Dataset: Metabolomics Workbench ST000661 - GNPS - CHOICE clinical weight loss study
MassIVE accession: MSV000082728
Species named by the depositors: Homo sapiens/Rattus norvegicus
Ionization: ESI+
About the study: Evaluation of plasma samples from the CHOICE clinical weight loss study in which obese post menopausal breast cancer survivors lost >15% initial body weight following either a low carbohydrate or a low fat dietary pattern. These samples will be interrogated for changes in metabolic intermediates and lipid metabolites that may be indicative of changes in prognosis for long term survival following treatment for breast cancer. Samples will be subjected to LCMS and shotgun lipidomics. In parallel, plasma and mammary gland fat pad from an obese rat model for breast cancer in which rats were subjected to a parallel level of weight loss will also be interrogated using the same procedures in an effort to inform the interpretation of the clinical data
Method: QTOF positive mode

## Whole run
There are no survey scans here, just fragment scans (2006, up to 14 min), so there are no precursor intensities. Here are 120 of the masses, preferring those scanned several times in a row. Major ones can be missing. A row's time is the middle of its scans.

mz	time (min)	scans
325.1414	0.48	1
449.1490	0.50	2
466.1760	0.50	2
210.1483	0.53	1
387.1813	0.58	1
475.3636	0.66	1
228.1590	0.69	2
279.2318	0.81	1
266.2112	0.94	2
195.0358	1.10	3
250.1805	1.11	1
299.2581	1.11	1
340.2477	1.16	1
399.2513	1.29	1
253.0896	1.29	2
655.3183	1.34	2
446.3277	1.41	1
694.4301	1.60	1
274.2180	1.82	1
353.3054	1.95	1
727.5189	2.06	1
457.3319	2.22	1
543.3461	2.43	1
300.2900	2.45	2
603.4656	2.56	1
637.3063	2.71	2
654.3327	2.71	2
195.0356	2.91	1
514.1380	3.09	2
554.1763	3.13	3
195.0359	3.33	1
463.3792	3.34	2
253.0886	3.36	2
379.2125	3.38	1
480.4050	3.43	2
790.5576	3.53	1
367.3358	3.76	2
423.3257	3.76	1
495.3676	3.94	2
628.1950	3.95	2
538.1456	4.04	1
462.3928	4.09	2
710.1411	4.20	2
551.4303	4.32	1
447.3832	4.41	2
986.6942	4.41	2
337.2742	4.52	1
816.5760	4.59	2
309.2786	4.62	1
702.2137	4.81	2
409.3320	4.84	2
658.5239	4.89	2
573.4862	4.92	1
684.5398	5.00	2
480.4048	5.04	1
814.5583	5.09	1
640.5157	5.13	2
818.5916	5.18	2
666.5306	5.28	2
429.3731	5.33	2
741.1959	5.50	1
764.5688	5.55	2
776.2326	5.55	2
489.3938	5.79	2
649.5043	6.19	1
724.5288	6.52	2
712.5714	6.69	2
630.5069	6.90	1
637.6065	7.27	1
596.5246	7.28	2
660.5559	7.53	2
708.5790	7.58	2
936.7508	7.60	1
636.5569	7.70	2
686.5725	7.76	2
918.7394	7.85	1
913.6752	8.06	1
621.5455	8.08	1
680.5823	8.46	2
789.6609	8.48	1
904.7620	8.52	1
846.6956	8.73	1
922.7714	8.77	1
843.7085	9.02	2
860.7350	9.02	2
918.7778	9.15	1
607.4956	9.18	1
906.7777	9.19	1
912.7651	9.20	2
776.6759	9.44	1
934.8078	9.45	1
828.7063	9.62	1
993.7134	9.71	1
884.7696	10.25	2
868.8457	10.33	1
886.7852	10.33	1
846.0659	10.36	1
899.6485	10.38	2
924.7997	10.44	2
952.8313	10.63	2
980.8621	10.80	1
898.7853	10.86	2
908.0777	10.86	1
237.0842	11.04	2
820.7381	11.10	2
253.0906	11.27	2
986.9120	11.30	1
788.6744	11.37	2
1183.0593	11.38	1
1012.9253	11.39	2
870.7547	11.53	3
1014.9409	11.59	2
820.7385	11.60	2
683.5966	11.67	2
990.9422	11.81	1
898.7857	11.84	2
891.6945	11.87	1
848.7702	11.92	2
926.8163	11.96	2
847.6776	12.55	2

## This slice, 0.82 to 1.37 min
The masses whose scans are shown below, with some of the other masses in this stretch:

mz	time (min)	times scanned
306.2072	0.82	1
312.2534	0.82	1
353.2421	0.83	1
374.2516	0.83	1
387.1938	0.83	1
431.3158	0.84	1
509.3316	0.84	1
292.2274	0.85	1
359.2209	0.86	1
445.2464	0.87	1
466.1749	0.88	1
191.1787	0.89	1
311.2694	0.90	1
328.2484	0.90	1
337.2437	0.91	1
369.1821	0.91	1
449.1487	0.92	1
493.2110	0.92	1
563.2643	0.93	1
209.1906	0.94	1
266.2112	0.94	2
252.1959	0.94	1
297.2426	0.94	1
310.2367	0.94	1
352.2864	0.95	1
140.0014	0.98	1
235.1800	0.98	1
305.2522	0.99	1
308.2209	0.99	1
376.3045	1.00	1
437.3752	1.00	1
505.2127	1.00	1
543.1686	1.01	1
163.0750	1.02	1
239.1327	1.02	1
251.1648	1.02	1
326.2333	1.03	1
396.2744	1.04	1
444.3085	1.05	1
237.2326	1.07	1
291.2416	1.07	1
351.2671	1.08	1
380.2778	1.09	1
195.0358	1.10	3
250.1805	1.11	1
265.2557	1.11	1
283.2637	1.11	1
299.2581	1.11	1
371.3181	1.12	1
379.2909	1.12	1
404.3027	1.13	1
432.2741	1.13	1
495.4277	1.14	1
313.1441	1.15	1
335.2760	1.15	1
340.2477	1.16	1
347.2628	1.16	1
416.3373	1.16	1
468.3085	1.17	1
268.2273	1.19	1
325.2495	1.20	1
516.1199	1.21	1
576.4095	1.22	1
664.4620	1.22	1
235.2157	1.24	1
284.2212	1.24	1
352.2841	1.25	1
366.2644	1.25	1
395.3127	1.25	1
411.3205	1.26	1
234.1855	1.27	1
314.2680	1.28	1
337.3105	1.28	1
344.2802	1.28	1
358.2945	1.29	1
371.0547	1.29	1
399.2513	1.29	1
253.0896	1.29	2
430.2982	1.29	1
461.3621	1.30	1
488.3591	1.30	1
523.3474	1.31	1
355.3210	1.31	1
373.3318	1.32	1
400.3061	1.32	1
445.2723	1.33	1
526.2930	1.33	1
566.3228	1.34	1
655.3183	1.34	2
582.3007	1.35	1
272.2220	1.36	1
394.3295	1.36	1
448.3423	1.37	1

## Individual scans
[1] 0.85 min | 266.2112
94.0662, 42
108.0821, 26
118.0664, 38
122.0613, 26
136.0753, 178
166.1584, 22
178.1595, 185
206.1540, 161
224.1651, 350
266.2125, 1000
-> The ion is C16H28NO2+. Estimated probability 0.94.
Peaks: m/z 94.0662 C6H8N+; m/z 108.0821 C7H10N+; m/z 118.0664 C8H8N+; m/z 122.0613 C7H8NO+; m/z 136.0753 C8H10NO+; m/z 178.1595 C12H20N+; m/z 206.1540 C13H20NO+; m/z 224.1651 C13H22NO2+; m/z 266.2125 precursor

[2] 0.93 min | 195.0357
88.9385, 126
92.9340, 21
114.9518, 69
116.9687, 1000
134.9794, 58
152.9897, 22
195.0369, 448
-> Likely inorganic or metal-containing ion. Estimated probability 0.80.

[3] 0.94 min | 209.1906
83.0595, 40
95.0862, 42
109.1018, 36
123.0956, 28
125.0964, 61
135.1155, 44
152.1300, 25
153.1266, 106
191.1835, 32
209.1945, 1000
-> Low-mass fragments fit 109.1018 C8H13+, 95.0862 C7H11+. No formula scored well. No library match.

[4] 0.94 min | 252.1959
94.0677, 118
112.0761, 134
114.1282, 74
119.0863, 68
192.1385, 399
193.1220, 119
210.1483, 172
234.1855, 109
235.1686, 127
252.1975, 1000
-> The ion is C15H26NO2+. Estimated probability 0.97.
Peaks: m/z 112.0761 C6H10NO+; m/z 114.1282 C7H16N+; m/z 119.0863 C9H11+; m/z 192.1385 C12H18NO+; m/z 193.1220 C12H17O2+; m/z 210.1483 C12H20NO2+; m/z 234.1855 C15H24NO+; m/z 252.1975 precursor

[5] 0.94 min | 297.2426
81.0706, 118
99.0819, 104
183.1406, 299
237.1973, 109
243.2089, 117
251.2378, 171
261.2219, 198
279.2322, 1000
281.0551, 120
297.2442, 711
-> The ion is C18H33O3+. Estimated probability 1.00.
Peaks: m/z 81.0706 C6H9+; m/z 251.2378 C17H31O+; m/z 261.2219 C18H29O+; m/z 279.2322 C18H31O2+; m/z 297.2442 precursor

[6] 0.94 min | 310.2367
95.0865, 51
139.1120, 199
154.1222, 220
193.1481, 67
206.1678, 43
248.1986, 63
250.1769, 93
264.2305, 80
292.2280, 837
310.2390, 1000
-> Tentative composition C18H32NO3+. Estimated probability 0.82.
Peaks: m/z 95.0865 C7H11+; m/z 139.1120 C9H15O+; m/z 154.1222 C9H16NO+; m/z 292.2280 C18H30NO2+; m/z 310.2390 precursor

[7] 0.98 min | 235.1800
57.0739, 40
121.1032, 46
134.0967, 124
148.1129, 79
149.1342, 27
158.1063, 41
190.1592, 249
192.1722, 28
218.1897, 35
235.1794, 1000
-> Neutral losses: CH3NO to 190.1592. Low-mass fragments fit 148.1129 C10H14N+, 134.0967 C9H12N+. Candidate ion formulas, none certain: C14H23N2O+, score 0.30. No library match.

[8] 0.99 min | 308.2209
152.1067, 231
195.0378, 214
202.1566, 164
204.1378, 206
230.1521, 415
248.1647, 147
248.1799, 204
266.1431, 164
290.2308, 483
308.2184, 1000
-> No formula scored well. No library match.

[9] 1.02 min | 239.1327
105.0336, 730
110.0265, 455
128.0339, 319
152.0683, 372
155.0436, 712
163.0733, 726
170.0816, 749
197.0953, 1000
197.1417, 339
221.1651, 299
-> No formula scored well. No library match.

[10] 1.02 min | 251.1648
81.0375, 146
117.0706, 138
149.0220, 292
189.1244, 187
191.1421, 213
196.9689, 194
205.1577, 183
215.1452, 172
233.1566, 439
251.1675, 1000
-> Neutral losses: 2 H2O to 215.1452. Low-mass fragments fit 117.0706 C9H9+. No formula scored well. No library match.

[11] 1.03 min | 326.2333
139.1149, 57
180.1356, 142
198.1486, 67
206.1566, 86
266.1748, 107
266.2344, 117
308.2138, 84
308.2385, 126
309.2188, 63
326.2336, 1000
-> Tentative composition C18H32NO4+. This scan alone may not settle the call.

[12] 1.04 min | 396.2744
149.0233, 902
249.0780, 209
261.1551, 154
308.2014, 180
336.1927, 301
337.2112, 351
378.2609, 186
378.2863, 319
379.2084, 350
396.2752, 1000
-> The ion is C22H38NO5+.

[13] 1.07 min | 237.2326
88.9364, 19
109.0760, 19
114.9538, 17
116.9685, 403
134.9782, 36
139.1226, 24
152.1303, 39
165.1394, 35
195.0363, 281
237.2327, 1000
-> Low-mass fragments fit 165.1394 C10H17N2+, 139.1226 C8H15N2+. No formula scored well. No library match.

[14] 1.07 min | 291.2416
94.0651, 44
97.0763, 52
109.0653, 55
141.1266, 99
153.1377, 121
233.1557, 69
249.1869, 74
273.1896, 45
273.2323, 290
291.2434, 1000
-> Neutral losses: H2O to 273.2323. Low-mass fragments fit 109.0653 C7H9O+, 97.0763 C5H9N2+, 94.0651 C6H8N+. No formula scored well. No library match.

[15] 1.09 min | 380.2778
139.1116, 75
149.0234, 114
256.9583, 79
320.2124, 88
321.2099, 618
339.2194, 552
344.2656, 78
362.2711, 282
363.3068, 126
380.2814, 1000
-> No formula scored well. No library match.

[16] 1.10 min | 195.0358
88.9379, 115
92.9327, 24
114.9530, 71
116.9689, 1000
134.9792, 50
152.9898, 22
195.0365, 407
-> Likely inorganic or metal-containing ion. Estimated probability 0.80.

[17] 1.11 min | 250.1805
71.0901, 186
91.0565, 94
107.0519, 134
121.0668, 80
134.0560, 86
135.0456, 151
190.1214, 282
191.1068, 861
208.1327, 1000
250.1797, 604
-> C15H24NO2+; most likely C15H23NO2 as [M+H]+. No structure assigned. Estimated probability 0.80.
Peaks: m/z 191.1068 C12H15O2+; m/z 208.1327 C12H18NO2+; m/z 250.1797 precursor

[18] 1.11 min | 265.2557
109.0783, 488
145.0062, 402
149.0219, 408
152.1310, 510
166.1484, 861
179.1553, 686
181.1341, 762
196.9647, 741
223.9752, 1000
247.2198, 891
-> No formula scored well. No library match.

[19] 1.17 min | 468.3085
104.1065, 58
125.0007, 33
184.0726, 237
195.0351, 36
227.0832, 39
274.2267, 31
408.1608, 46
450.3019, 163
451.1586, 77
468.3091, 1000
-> [M+H]+ of LPC 14:0, C22H46NO7P (rule-based lipid annotation). Branching and the place of the chain on the backbone are not determined.
Peaks: m/z 104.1065 C5H14NO+; m/z 125.0007 C2H6O4P+; m/z 227.0832 C11H16O3P+; m/z 468.3091 precursor

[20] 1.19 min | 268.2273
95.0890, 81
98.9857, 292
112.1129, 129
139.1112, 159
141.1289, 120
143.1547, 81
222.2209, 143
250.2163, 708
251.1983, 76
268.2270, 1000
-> The ion is C16H30NO2+. Estimated probability 0.97.
Peaks: m/z 112.1129 C7H14N+; m/z 139.1112 C9H15O+; m/z 250.2163 C16H28NO+; m/z 268.2270 precursor

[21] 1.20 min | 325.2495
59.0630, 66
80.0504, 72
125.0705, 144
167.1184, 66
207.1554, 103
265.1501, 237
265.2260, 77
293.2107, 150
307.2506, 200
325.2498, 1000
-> Low-mass fragments fit 80.0504 C5H6N+. No formula scored well. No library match.

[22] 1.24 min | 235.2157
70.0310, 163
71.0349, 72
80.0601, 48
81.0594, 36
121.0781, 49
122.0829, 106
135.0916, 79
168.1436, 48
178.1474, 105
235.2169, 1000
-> Low-mass fragments fit 135.0916 C8H11N2+. No formula scored well. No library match.

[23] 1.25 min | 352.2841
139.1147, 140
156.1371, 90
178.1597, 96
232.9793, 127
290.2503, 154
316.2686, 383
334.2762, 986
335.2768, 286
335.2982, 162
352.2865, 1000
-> C21H38NO3+; most likely C21H37NO3 as [M+H]+. No structure assigned. Estimated probability 0.76.
Peaks: m/z 178.1597 C12H20N+; m/z 290.2503 C19H32NO+; m/z 334.2762 C21H36NO2+; m/z 352.2865 precursor

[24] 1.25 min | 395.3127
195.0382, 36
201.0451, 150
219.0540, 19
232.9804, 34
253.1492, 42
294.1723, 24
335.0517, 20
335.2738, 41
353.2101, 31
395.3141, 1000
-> Tentative composition C22H44NaO4+. This ion alone may not settle the call.

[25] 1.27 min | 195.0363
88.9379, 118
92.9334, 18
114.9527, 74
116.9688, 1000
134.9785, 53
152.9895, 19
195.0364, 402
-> Likely inorganic or metal-containing ion. Estimated probability 0.80.

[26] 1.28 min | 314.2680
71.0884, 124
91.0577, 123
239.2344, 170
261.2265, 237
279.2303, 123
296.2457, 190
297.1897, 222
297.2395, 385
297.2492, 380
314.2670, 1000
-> No formula scored well. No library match.

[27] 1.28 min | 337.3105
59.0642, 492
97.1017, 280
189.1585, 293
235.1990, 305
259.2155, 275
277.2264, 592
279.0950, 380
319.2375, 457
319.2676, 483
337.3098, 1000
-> Tentative composition C22H41O2+.

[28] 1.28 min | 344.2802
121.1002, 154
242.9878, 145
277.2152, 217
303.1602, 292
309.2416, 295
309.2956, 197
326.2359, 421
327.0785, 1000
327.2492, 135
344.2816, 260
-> Tentative composition C19H38NO4+. This scan alone may not settle the call.

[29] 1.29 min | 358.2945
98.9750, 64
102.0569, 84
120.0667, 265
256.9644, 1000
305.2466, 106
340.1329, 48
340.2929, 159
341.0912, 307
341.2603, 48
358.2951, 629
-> Tentative composition C20H40NO4+. This ion alone may not settle the call. Much of the strong signal is not assigned to this ion.

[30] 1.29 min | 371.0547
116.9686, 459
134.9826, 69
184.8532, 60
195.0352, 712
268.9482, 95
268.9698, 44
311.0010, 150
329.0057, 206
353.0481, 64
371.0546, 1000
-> Likely metal adduct ion. Estimated probability 0.78.

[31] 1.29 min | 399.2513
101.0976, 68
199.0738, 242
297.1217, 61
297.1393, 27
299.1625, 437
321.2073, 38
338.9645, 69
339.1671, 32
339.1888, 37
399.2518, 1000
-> Likely Tri(butoxyethyl)phosphate, CCCCOCCOP(=O)(OCCOCCCC)OCCOCCCC or a close isomer (C18H39O7P, [M+H]+). This scan alone may not settle the call. Estimated probability 0.75.
Peaks: m/z 199.0738 C6H16O5P+; m/z 299.1625 C12H28O6P+; m/z 399.2518 precursor
Structure candidates for C18H39O7P [M+H]+, most likely first: Tri(butoxyethyl)phosphate, CCCCOCCOP(=O)(OCCOCCCC)OCCOCCCC (37%); tris[1-(2-methylpropoxy)ethyl] phosphate, CC(C)COC(C)OP(=O)(OC(C)OCC(C)C)OC(C)OCC(C)C (4%); other (59%)

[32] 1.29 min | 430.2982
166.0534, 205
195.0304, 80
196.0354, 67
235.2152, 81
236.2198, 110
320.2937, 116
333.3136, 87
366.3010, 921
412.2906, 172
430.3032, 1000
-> Neutral losses: H2O to 412.2906. Candidate ion formulas, none certain: C23H44NO4S+, score 0.75. Top candidate: [M+H]+ of C23H43NO4S. If C23H44NO4S+: assigned ions: 412.2906 C23H42NO3S+, 366.3010 C22H40NO3+, 166.0534 C5H12NO3S+. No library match.

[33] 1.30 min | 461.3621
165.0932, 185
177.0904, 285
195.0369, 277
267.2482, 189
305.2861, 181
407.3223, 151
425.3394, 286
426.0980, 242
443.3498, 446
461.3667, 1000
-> Tentative composition C29H49O4+.

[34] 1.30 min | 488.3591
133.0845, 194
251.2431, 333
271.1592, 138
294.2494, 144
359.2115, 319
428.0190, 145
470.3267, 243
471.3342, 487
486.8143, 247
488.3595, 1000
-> Tentative composition C26H50NO7+. This scan alone may not settle the call.

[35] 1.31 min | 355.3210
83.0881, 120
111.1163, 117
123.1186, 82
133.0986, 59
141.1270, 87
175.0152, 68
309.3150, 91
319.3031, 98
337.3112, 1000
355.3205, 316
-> The ion is C22H43O3+. Estimated probability 0.99.
Peaks: m/z 111.1163 C8H15+; m/z 141.1270 C9H17O+; m/z 309.3150 C21H41O+; m/z 337.3112 C22H41O2+; m/z 355.3205 precursor

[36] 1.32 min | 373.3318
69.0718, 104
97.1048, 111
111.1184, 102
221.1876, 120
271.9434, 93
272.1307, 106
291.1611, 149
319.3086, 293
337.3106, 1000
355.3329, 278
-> Tentative composition C22H45O4+.

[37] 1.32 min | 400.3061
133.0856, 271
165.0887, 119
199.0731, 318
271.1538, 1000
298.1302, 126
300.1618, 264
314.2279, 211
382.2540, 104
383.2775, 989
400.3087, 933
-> Tentative composition C22H42NO5+.

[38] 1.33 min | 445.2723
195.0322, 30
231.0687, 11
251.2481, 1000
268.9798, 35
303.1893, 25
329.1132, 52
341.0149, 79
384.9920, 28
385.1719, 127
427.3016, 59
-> Candidate ion formulas, none certain: C25H38ClN4O+, score 0.13. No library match.

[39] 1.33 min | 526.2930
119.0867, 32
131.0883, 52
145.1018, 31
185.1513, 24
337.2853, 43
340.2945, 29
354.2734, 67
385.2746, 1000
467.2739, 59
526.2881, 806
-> LPE 22:6, C27H44NO7P, [M+H]+; lysophosphatidylethanolamine by its class-specific fragments.
Peaks: m/z 385.2746 C25H37O3+; m/z 526.2881 precursor

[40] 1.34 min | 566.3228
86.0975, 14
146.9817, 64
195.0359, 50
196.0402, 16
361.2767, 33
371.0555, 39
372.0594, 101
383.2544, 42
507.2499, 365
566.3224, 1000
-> C28H50NNaO7P+; most likely C28H50NO7P as [M+Na]+. No structure assigned. Estimated probability 0.97. Likely class: Glycerophospholipids.
Peaks: m/z 146.9817 C2H5NaO4P+; m/z 507.2499 C25H41NaO7P+; m/z 566.3224 precursor

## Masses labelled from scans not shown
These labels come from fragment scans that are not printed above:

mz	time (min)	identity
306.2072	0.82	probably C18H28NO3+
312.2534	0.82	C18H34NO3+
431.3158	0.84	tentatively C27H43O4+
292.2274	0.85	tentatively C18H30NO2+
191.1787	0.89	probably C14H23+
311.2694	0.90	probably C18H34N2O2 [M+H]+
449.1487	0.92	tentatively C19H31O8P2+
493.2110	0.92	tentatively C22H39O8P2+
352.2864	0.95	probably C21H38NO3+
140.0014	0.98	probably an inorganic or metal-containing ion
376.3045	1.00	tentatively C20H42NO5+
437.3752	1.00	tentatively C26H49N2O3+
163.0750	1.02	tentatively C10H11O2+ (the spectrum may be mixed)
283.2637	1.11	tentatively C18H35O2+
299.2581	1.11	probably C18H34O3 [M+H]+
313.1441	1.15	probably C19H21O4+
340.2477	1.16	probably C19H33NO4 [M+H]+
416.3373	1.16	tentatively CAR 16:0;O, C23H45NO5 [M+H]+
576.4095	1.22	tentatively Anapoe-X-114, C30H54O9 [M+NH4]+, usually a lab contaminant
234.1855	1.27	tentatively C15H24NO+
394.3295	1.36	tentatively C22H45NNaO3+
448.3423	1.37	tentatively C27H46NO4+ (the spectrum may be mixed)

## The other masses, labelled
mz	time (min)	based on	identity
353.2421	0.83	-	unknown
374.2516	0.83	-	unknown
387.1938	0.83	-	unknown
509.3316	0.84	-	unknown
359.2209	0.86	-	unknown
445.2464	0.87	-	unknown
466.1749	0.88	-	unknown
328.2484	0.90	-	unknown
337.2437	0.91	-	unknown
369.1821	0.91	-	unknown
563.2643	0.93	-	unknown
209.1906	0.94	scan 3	unknown
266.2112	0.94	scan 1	C16H28NO2+
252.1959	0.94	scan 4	C15H26NO2+
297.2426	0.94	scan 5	C18H33O3+
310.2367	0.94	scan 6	tentatively C18H32NO3+
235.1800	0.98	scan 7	unknown
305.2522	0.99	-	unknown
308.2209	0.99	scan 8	unknown
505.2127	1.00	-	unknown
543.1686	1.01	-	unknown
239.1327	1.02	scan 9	unknown
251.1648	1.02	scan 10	unknown
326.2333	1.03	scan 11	tentatively C18H32NO4+
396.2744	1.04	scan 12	probably C22H38NO5+
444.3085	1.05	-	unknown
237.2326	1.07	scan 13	unknown
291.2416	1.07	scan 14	unknown
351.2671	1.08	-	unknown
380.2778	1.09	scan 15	unknown
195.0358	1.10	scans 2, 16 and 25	probably an inorganic or metal-containing ion
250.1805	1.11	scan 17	probably C15H23NO2 [M+H]+
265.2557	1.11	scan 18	unknown
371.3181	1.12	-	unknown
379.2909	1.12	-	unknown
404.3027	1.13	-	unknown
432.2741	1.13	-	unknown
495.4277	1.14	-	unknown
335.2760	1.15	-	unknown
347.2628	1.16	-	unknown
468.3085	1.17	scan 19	LPC 14:0, C22H46NO7P [M+H]+
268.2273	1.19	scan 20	C16H30NO2+
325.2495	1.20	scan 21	unknown
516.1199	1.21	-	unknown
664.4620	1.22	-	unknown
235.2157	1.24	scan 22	unknown
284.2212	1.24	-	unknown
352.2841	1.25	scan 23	probably C21H37NO3 [M+H]+
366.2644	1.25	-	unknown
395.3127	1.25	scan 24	tentatively C22H44NaO4+
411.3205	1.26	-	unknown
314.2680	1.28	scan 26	unknown
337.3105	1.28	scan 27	tentatively C22H41O2+
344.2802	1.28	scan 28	tentatively C19H38NO4+
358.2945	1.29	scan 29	tentatively C20H40NO4+ (the spectrum may be mixed)
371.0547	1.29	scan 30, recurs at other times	probably a metal adduct ion (perhaps background, or a peak's tail)
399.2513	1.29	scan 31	likely Tri(butoxyethyl)phosphate or an isomer, C18H39O7P [M+H]+, usually a lab contaminant
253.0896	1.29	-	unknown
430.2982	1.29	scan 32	unknown
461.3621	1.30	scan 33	tentatively C29H49O4+
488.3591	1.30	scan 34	tentatively C26H50NO7+
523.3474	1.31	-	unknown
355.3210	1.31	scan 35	C22H43O3+
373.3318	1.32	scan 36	tentatively C22H45O4+
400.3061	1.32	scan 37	tentatively C22H42NO5+
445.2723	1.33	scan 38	unknown
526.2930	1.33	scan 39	LPE 22:6, C27H44NO7P [M+H]+
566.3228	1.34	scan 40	probably C28H50NO7P [M+Na]+
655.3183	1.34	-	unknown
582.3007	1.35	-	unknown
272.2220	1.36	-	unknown